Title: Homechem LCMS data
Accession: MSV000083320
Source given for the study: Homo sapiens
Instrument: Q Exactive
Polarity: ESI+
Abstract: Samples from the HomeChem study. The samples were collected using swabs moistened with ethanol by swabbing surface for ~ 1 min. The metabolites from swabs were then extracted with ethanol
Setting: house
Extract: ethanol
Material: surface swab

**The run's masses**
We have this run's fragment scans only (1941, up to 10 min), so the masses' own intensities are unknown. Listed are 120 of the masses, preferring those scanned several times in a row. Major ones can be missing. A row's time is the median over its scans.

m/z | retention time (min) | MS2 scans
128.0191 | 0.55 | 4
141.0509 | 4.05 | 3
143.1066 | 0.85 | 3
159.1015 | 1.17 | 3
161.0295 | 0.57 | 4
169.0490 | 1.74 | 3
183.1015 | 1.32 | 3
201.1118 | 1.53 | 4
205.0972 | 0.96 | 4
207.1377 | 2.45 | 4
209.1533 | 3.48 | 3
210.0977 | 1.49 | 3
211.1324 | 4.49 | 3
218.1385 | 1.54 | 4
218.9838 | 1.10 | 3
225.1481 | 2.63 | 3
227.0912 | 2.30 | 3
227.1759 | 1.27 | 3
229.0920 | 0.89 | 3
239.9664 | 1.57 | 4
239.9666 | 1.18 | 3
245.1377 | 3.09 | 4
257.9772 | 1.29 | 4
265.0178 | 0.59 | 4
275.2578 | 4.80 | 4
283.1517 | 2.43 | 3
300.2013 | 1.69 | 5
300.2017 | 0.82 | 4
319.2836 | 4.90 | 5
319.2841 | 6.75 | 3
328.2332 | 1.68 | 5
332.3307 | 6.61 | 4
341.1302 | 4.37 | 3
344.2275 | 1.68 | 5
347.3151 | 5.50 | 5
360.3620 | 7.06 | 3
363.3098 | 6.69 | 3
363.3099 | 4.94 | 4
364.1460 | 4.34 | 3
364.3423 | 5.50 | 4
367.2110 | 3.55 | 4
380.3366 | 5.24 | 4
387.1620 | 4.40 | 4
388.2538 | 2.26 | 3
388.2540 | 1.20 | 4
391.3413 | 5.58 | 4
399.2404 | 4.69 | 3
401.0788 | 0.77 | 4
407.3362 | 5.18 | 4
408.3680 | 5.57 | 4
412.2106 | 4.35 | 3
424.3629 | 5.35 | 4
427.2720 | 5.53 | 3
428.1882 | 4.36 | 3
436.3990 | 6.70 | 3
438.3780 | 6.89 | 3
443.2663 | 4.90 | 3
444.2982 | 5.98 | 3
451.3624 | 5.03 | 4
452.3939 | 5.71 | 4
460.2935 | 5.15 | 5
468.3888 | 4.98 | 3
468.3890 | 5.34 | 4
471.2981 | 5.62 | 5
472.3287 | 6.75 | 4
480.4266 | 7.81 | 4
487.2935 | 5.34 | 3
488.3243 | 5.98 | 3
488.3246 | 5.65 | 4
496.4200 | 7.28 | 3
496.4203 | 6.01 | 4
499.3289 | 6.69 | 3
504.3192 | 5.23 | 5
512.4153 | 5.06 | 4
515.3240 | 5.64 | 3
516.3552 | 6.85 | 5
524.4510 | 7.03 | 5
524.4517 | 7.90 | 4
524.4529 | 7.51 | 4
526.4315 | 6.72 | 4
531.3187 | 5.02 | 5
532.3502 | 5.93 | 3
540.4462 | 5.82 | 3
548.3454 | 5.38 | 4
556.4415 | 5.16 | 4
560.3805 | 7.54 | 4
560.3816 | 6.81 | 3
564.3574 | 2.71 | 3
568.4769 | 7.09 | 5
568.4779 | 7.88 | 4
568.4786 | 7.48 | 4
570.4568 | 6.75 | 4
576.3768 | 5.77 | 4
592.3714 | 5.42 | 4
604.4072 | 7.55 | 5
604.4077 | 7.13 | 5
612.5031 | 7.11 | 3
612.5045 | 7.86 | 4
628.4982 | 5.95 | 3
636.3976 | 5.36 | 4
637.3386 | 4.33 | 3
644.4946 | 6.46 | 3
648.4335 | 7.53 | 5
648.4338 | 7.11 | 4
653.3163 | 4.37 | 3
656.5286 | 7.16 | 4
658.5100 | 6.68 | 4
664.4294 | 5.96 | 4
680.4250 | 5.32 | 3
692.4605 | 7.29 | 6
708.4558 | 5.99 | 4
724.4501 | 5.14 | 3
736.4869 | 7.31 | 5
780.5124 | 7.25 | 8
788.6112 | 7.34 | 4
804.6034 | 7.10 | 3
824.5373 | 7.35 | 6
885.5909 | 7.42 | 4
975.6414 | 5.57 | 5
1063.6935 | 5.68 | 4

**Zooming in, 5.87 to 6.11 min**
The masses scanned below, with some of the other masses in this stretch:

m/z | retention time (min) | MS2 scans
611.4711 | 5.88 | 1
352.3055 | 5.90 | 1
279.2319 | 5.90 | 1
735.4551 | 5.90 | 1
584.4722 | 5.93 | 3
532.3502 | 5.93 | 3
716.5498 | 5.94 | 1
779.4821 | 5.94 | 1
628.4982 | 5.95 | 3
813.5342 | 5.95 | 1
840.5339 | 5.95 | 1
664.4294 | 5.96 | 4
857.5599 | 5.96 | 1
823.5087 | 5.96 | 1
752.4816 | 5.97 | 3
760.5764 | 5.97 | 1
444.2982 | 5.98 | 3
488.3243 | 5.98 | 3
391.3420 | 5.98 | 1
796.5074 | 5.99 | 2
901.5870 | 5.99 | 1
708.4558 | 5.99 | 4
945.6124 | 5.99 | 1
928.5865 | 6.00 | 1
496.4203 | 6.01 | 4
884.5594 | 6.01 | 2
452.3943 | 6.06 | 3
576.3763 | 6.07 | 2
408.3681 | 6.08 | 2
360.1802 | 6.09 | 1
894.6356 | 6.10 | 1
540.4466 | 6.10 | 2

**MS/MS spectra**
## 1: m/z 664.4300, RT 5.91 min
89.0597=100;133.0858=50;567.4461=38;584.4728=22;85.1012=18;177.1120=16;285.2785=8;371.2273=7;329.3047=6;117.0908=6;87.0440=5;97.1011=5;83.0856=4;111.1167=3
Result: [M+NH4]+ of C30H62O12S; a weak lead is CCCCCCCCCCCCCCOCCOCCOCCOCCOCCOCCOCCOCCOS(=O)(=O)O or something close to it. Likely class: Organic sulfuric acids and derivatives.
Peak assignments:
m/z 83.0856 C6H11+
m/z 85.1012 C6H13+
m/z 87.0440 C4H7O2+
m/z 89.0597 C4H9O2+
m/z 97.1011 C7H13+
m/z 117.0908 C6H13O2+
m/z 177.1120 C8H17O4+
m/z 285.2785 C18H37O2+
m/z 329.3047 C20H41O3+
m/z 371.2273 C16H35O9+
m/z 567.4461 C30H63O9+ (loss of H3NO3S)

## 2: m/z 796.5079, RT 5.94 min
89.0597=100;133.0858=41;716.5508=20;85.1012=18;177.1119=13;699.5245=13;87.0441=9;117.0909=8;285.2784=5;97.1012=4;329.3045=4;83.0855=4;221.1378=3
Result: [M+NH4]+ of C36H74O15S; a weak lead is CCCCCCCCCCCCCCOCCOCCOCCOCCOCCOCCOCCOCCOCCOCCOCCOS(=O)(=O)O or something close to it.
Peak assignments:
m/z 85.1012 C6H13+
m/z 87.0441 C4H7O2+
m/z 89.0597 C4H9O2+
m/z 97.1012 C7H13+
m/z 117.0909 C6H13O2+
m/z 177.1119 C8H17O4+
m/z 285.2784 C18H37O2+
m/z 699.5245 C36H75O12+ (loss of H3NO3S)

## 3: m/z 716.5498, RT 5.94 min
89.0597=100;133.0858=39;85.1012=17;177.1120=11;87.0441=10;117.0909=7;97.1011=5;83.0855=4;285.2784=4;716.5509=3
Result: [M+NH4]+ of C36H74O12; a weak lead is CCCCCCCCCCCCCCOCCOCCOCCOCCOCCOCCOCCOCCOCCOCCOCCO or something close to it.
Peak assignments:
m/z 85.1012 C6H13+
m/z 87.0441 C4H7O2+
m/z 89.0597 C4H9O2+
m/z 97.1011 C7H13+
m/z 117.0909 C6H13O2+
m/z 177.1120 C8H17O4+
m/z 716.5509 C36H78NO12+ precursor

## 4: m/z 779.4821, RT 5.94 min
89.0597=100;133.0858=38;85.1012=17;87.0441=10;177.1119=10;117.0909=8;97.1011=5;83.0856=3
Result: Elutes with scan 2, and the two masses fit one molecule, C36H74O15S, as [M+NH4]+ there and [M+H]+ here. From this scan alone: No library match. No formula scored well. Low-mass fragments fit 117.0909 C6H13O2+, 89.0597 C4H9O2+, 87.0441 C4H7O2+, 85.1012 C6H13+. Often a marker: 89.0597 (polyethylene glycol unit); isomers are possible.

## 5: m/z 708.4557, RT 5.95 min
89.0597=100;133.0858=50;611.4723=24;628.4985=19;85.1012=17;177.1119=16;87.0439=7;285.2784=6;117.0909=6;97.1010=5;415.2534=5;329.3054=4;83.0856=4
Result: C32H70NO13S+; most likely C32H66O13S as [M+NH4]+. No structure assigned. Likely class: Organic sulfuric acids and derivatives.
Peak assignments:
m/z 85.1012 C6H13+
m/z 87.0439 C4H7O2+
m/z 89.0597 C4H9O2+
m/z 97.1010 C7H13+
m/z 117.0909 C6H13O2+
m/z 177.1119 C8H17O4+
m/z 285.2784 C18H37O2+
m/z 415.2534 C18H39O10+
m/z 611.4723 C32H67O10+ (loss of H3NO3S)
Ranked candidates for C32H66O13S [M+NH4]+:
0.50 CCCCCCCCCCCCCCOCCOCCOCCOCCOCCOCCOCCOCCOCCOS(=O)(=O)O
0.50 none of these

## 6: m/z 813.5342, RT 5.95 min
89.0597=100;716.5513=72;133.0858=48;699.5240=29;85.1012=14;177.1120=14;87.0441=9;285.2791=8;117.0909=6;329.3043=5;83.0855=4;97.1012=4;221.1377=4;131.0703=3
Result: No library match. No formula scored well. Low-mass fragments fit 117.0909 C6H13O2+, 89.0597 C4H9O2+, 87.0441 C4H7O2+, 85.1012 C6H13+. Often a marker: 89.0597 (polyethylene glycol unit); isomers are possible.

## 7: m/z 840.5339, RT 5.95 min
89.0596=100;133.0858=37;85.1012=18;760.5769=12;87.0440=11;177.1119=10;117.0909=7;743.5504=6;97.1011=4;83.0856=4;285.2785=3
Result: [M+NH4]+ of C38H78O16S; a weak lead is CCCCCCCCCCCCCCOCCOCCOCCOCCOCCOCCOCCOCCOCCOCCOCCOCCOS(=O)(=O)O or something close to it.
Peak assignments:
m/z 85.1012 C6H13+
m/z 87.0440 C4H7O2+
m/z 89.0596 C4H9O2+
m/z 97.1011 C7H13+
m/z 117.0909 C6H13O2+
m/z 177.1119 C8H17O4+
m/z 743.5504 C38H79O13+ (loss of H3NO3S)

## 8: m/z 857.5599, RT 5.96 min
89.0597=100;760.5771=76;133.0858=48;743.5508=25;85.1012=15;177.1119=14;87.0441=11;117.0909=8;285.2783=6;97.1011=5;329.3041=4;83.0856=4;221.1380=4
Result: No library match. No formula scored well. Low-mass fragments fit 117.0909 C6H13O2+, 89.0597 C4H9O2+, 87.0441 C4H7O2+, 85.1012 C6H13+. Often a marker: 89.0597 (polyethylene glycol unit); isomers are possible.

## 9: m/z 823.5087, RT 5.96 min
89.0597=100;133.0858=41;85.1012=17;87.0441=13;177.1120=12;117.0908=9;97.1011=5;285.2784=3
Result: Appears at about the same time as scan 7, and the two masses fit one molecule, C38H78O16S, as [M+NH4]+ there and [M+H]+ here. Going by this scan only: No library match. No formula scored well. Low-mass fragments fit 117.0908 C6H13O2+, 89.0597 C4H9O2+, 87.0441 C4H7O2+, 85.1012 C6H13+. Often a marker: 89.0597 (polyethylene glycol unit); isomers are possible.

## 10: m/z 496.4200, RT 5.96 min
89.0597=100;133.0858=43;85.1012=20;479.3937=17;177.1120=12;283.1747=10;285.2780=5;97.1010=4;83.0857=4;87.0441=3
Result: [M+NH4]+ of C26H54O7; a weak lead is 3,6,9,12,15,18-Hexaoxadotriacontan-1-ol, CCCCCCCCCCCCCCOCCOCCOCCOCCOCCOCCO or something close to it. Likely class: Organooxygen compounds.
Peak assignments:
m/z 85.1012 C6H13+
m/z 97.1010 C7H13+
m/z 283.1747 C12H27O7+
m/z 479.3937 C26H55O7+ (loss of NH3)

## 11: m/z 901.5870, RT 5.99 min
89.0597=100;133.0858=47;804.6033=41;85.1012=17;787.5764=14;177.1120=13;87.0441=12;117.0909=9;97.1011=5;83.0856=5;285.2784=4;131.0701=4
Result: Tentative composition C40H89N2O17S+. Another ion of the same compound would help confirm this.
Peak assignments:
m/z 83.0856 C6H11+
m/z 85.1012 C6H13+
m/z 87.0441 C4H7O2+
m/z 89.0597 C4H9O2+
m/z 97.1011 C7H13+
m/z 117.0909 C6H13O2+
m/z 177.1120 C8H17O4+
m/z 285.2784 C18H37O2+

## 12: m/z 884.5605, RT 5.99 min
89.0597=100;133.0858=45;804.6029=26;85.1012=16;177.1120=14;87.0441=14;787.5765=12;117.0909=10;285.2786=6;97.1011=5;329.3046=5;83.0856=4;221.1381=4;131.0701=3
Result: [M+NH4]+ of C40H82O17S; a weak lead is CCCCCCCCCCCCCCOCCOCCOCCOCCOCCOCCOCCOCCOCCOCCOCCOCCOCCOS(=O)(=O)O or something close to it.
Peak assignments:
m/z 85.1012 C6H13+
m/z 87.0441 C4H7O2+
m/z 89.0597 C4H9O2+
m/z 97.1011 C7H13+
m/z 117.0909 C6H13O2+
m/z 177.1120 C8H17O4+
m/z 285.2786 C18H37O2+
m/z 329.3046 C20H41O3+
m/z 787.5765 C40H83O14+ (loss of H3NO3S)
Ranked candidates for C40H82O17S [M+NH4]+:
0.38 CCCCCCCCCCCCCCOCCOCCOCCOCCOCCOCCOCCOCCOCCOCCOCCOCCOCCOS(=O)(=O)O
0.62 none of these

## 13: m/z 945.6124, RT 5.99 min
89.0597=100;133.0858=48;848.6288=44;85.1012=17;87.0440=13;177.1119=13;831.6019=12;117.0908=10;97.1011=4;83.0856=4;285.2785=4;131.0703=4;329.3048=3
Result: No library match. No formula scored well. Low-mass fragments fit 117.0908 C6H13O2+, 89.0597 C4H9O2+, 87.0440 C4H7O2+, 85.1012 C6H13+. Often a marker: 89.0597 (polyethylene glycol unit); isomers are possible.

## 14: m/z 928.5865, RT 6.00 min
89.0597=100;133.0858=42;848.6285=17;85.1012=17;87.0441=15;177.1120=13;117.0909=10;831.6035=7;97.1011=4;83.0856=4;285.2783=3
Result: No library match. No formula scored well. Losses from the precursor: SO3 to 848.6285. Low-mass fragments fit 117.0909 C6H13O2+, 89.0597 C4H9O2+, 87.0441 C4H7O2+, 85.1012 C6H13+. Often a marker: 89.0597 (polyethylene glycol unit); isomers are possible.

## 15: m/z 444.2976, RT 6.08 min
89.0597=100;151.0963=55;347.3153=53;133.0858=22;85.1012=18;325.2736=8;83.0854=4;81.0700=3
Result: [M+NH4]+ of C20H42O7S; probably 2-[2-(2-tetradecoxyethoxy)ethoxy]ethyl hydrogen sulfate, CCCCCCCCCCCCCCOCCOCCOCCOS(=O)(=O)O or a near isomer. Likely class: Organic sulfuric acids and derivatives.
Peak assignments:
m/z 85.1012 C6H13+
m/z 89.0597 C4H9O2+
m/z 151.0963 C6H15O4+
m/z 347.3153 C20H43O4+ (loss of H3NO3S)

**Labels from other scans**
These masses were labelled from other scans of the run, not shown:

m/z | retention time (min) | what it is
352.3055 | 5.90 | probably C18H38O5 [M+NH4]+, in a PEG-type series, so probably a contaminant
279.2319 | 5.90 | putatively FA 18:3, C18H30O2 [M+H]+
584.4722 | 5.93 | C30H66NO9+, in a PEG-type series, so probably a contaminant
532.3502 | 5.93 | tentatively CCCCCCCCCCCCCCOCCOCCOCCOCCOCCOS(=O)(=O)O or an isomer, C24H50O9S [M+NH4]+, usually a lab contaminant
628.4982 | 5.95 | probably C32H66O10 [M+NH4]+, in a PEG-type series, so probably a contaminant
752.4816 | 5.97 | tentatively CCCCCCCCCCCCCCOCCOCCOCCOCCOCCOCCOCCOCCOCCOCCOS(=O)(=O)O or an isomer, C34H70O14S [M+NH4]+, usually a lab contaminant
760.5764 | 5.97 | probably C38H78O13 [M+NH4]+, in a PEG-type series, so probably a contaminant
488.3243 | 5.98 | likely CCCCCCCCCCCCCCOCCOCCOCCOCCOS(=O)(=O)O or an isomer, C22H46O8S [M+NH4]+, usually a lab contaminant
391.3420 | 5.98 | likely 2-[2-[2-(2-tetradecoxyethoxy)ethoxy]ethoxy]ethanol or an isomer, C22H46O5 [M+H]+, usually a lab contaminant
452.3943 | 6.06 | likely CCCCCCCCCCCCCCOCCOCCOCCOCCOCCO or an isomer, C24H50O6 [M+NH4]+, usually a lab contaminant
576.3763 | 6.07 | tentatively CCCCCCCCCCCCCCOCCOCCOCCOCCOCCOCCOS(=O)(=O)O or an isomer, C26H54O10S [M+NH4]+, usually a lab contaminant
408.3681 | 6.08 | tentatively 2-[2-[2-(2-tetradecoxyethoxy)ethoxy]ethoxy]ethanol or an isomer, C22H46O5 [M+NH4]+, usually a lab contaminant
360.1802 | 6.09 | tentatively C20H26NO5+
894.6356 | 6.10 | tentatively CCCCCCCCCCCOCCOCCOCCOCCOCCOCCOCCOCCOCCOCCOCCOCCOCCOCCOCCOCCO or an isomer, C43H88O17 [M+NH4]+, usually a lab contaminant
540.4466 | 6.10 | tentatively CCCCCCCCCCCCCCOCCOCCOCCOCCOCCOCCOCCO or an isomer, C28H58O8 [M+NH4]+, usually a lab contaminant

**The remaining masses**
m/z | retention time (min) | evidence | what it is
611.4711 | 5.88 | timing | probably [M+H]+ of the molecule that gives 628.4982 (C32H66O10), in a PEG-type series, so probably a contaminant
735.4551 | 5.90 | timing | probably [M+H]+ of the molecule that gives 752.4816 (C34H70O14S), usually a lab contaminant
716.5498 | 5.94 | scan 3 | tentatively CCCCCCCCCCCCCCOCCOCCOCCOCCOCCOCCOCCOCCOCCOCCOCCO or an isomer, C36H74O12 [M+NH4]+, usually a lab contaminant
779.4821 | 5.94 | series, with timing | probably [M+H]+ of the molecule that gives 796.5074 (C36H74O15S), usually a lab contaminant
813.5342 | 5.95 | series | probably an ethoxylated polymer, in a series 44.026 Da apart in neutral mass
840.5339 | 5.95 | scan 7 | tentatively CCCCCCCCCCCCCCOCCOCCOCCOCCOCCOCCOCCOCCOCCOCCOCCOCCOS(=O)(=O)O or an isomer, C38H78O16S [M+NH4]+, usually a lab contaminant
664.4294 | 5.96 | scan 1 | tentatively CCCCCCCCCCCCCCOCCOCCOCCOCCOCCOCCOCCOCCOS(=O)(=O)O or an isomer, C30H62O12S [M+NH4]+, usually a lab contaminant
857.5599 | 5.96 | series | probably an ethoxylated polymer, in a series 44.026 Da apart in neutral mass
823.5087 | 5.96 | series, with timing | probably [M+H]+ of the molecule that gives 840.5339 (C38H78O16S), usually a lab contaminant
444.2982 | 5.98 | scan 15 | likely 2-[2-(2-tetradecoxyethoxy)ethoxy]ethyl hydrogen sulfate or an isomer, C20H42O7S [M+NH4]+, usually a lab contaminant
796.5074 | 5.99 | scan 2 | tentatively CCCCCCCCCCCCCCOCCOCCOCCOCCOCCOCCOCCOCCOCCOCCOCCOS(=O)(=O)O or an isomer, C36H74O15S [M+NH4]+, usually a lab contaminant
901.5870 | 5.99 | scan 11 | tentatively C40H89N2O17S+
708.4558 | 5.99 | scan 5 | probably C32H66O13S [M+NH4]+, in a PEG-type series, so probably a contaminant
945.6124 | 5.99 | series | probably an ethoxylated polymer, in a series 44.026 Da apart in neutral mass
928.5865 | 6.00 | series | probably an ethoxylated polymer, in a series 44.026 Da apart in neutral mass
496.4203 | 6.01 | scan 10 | tentatively 3,6,9,12,15,18-Hexaoxadotriacontan-1-ol or an isomer, C26H54O7 [M+NH4]+, usually a lab contaminant
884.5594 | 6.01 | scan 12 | tentatively CCCCCCCCCCCCCCOCCOCCOCCOCCOCCOCCOCCOCCOCCOCCOCCOCCOCCOS(=O)(=O)O or an isomer, C40H82O17S [M+NH4]+, usually a lab contaminant

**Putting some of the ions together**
- At 5.95 min, 2 masses probably come from one molecule, C32H66O10, in a PEG-type series, so probably a contaminant: 628.4982 [M+NH4]+ and 611.4711 [M+H]+.
- At 5.95 min, 2 masses probably come from one molecule, tentatively CCCCCCCCCCCCCCOCCOCCOCCOCCOCCOCCOCCOCCOCCOCCOCCOCCOS(=O)(=O)O or an isomer (C38H78O16S), usually a lab contaminant: 840.5339 [M+NH4]+ and 823.5087 [M+H]+.
- At 5.97 min, 2 masses probably come from one molecule, tentatively CCCCCCCCCCCCCCOCCOCCOCCOCCOCCOCCOCCOCCOCCOCCOS(=O)(=O)O or an isomer (C34H70O14S), usually a lab contaminant: 752.4816 [M+NH4]+ and 735.4551 [M+H]+.
- At 5.99 min, 2 masses probably come from one molecule, tentatively CCCCCCCCCCCCCCOCCOCCOCCOCCOCCOCCOCCOCCOCCOCCOCCOS(=O)(=O)O or an isomer (C36H74O15S), usually a lab contaminant: 796.5074 [M+NH4]+ and 779.4821 [M+H]+.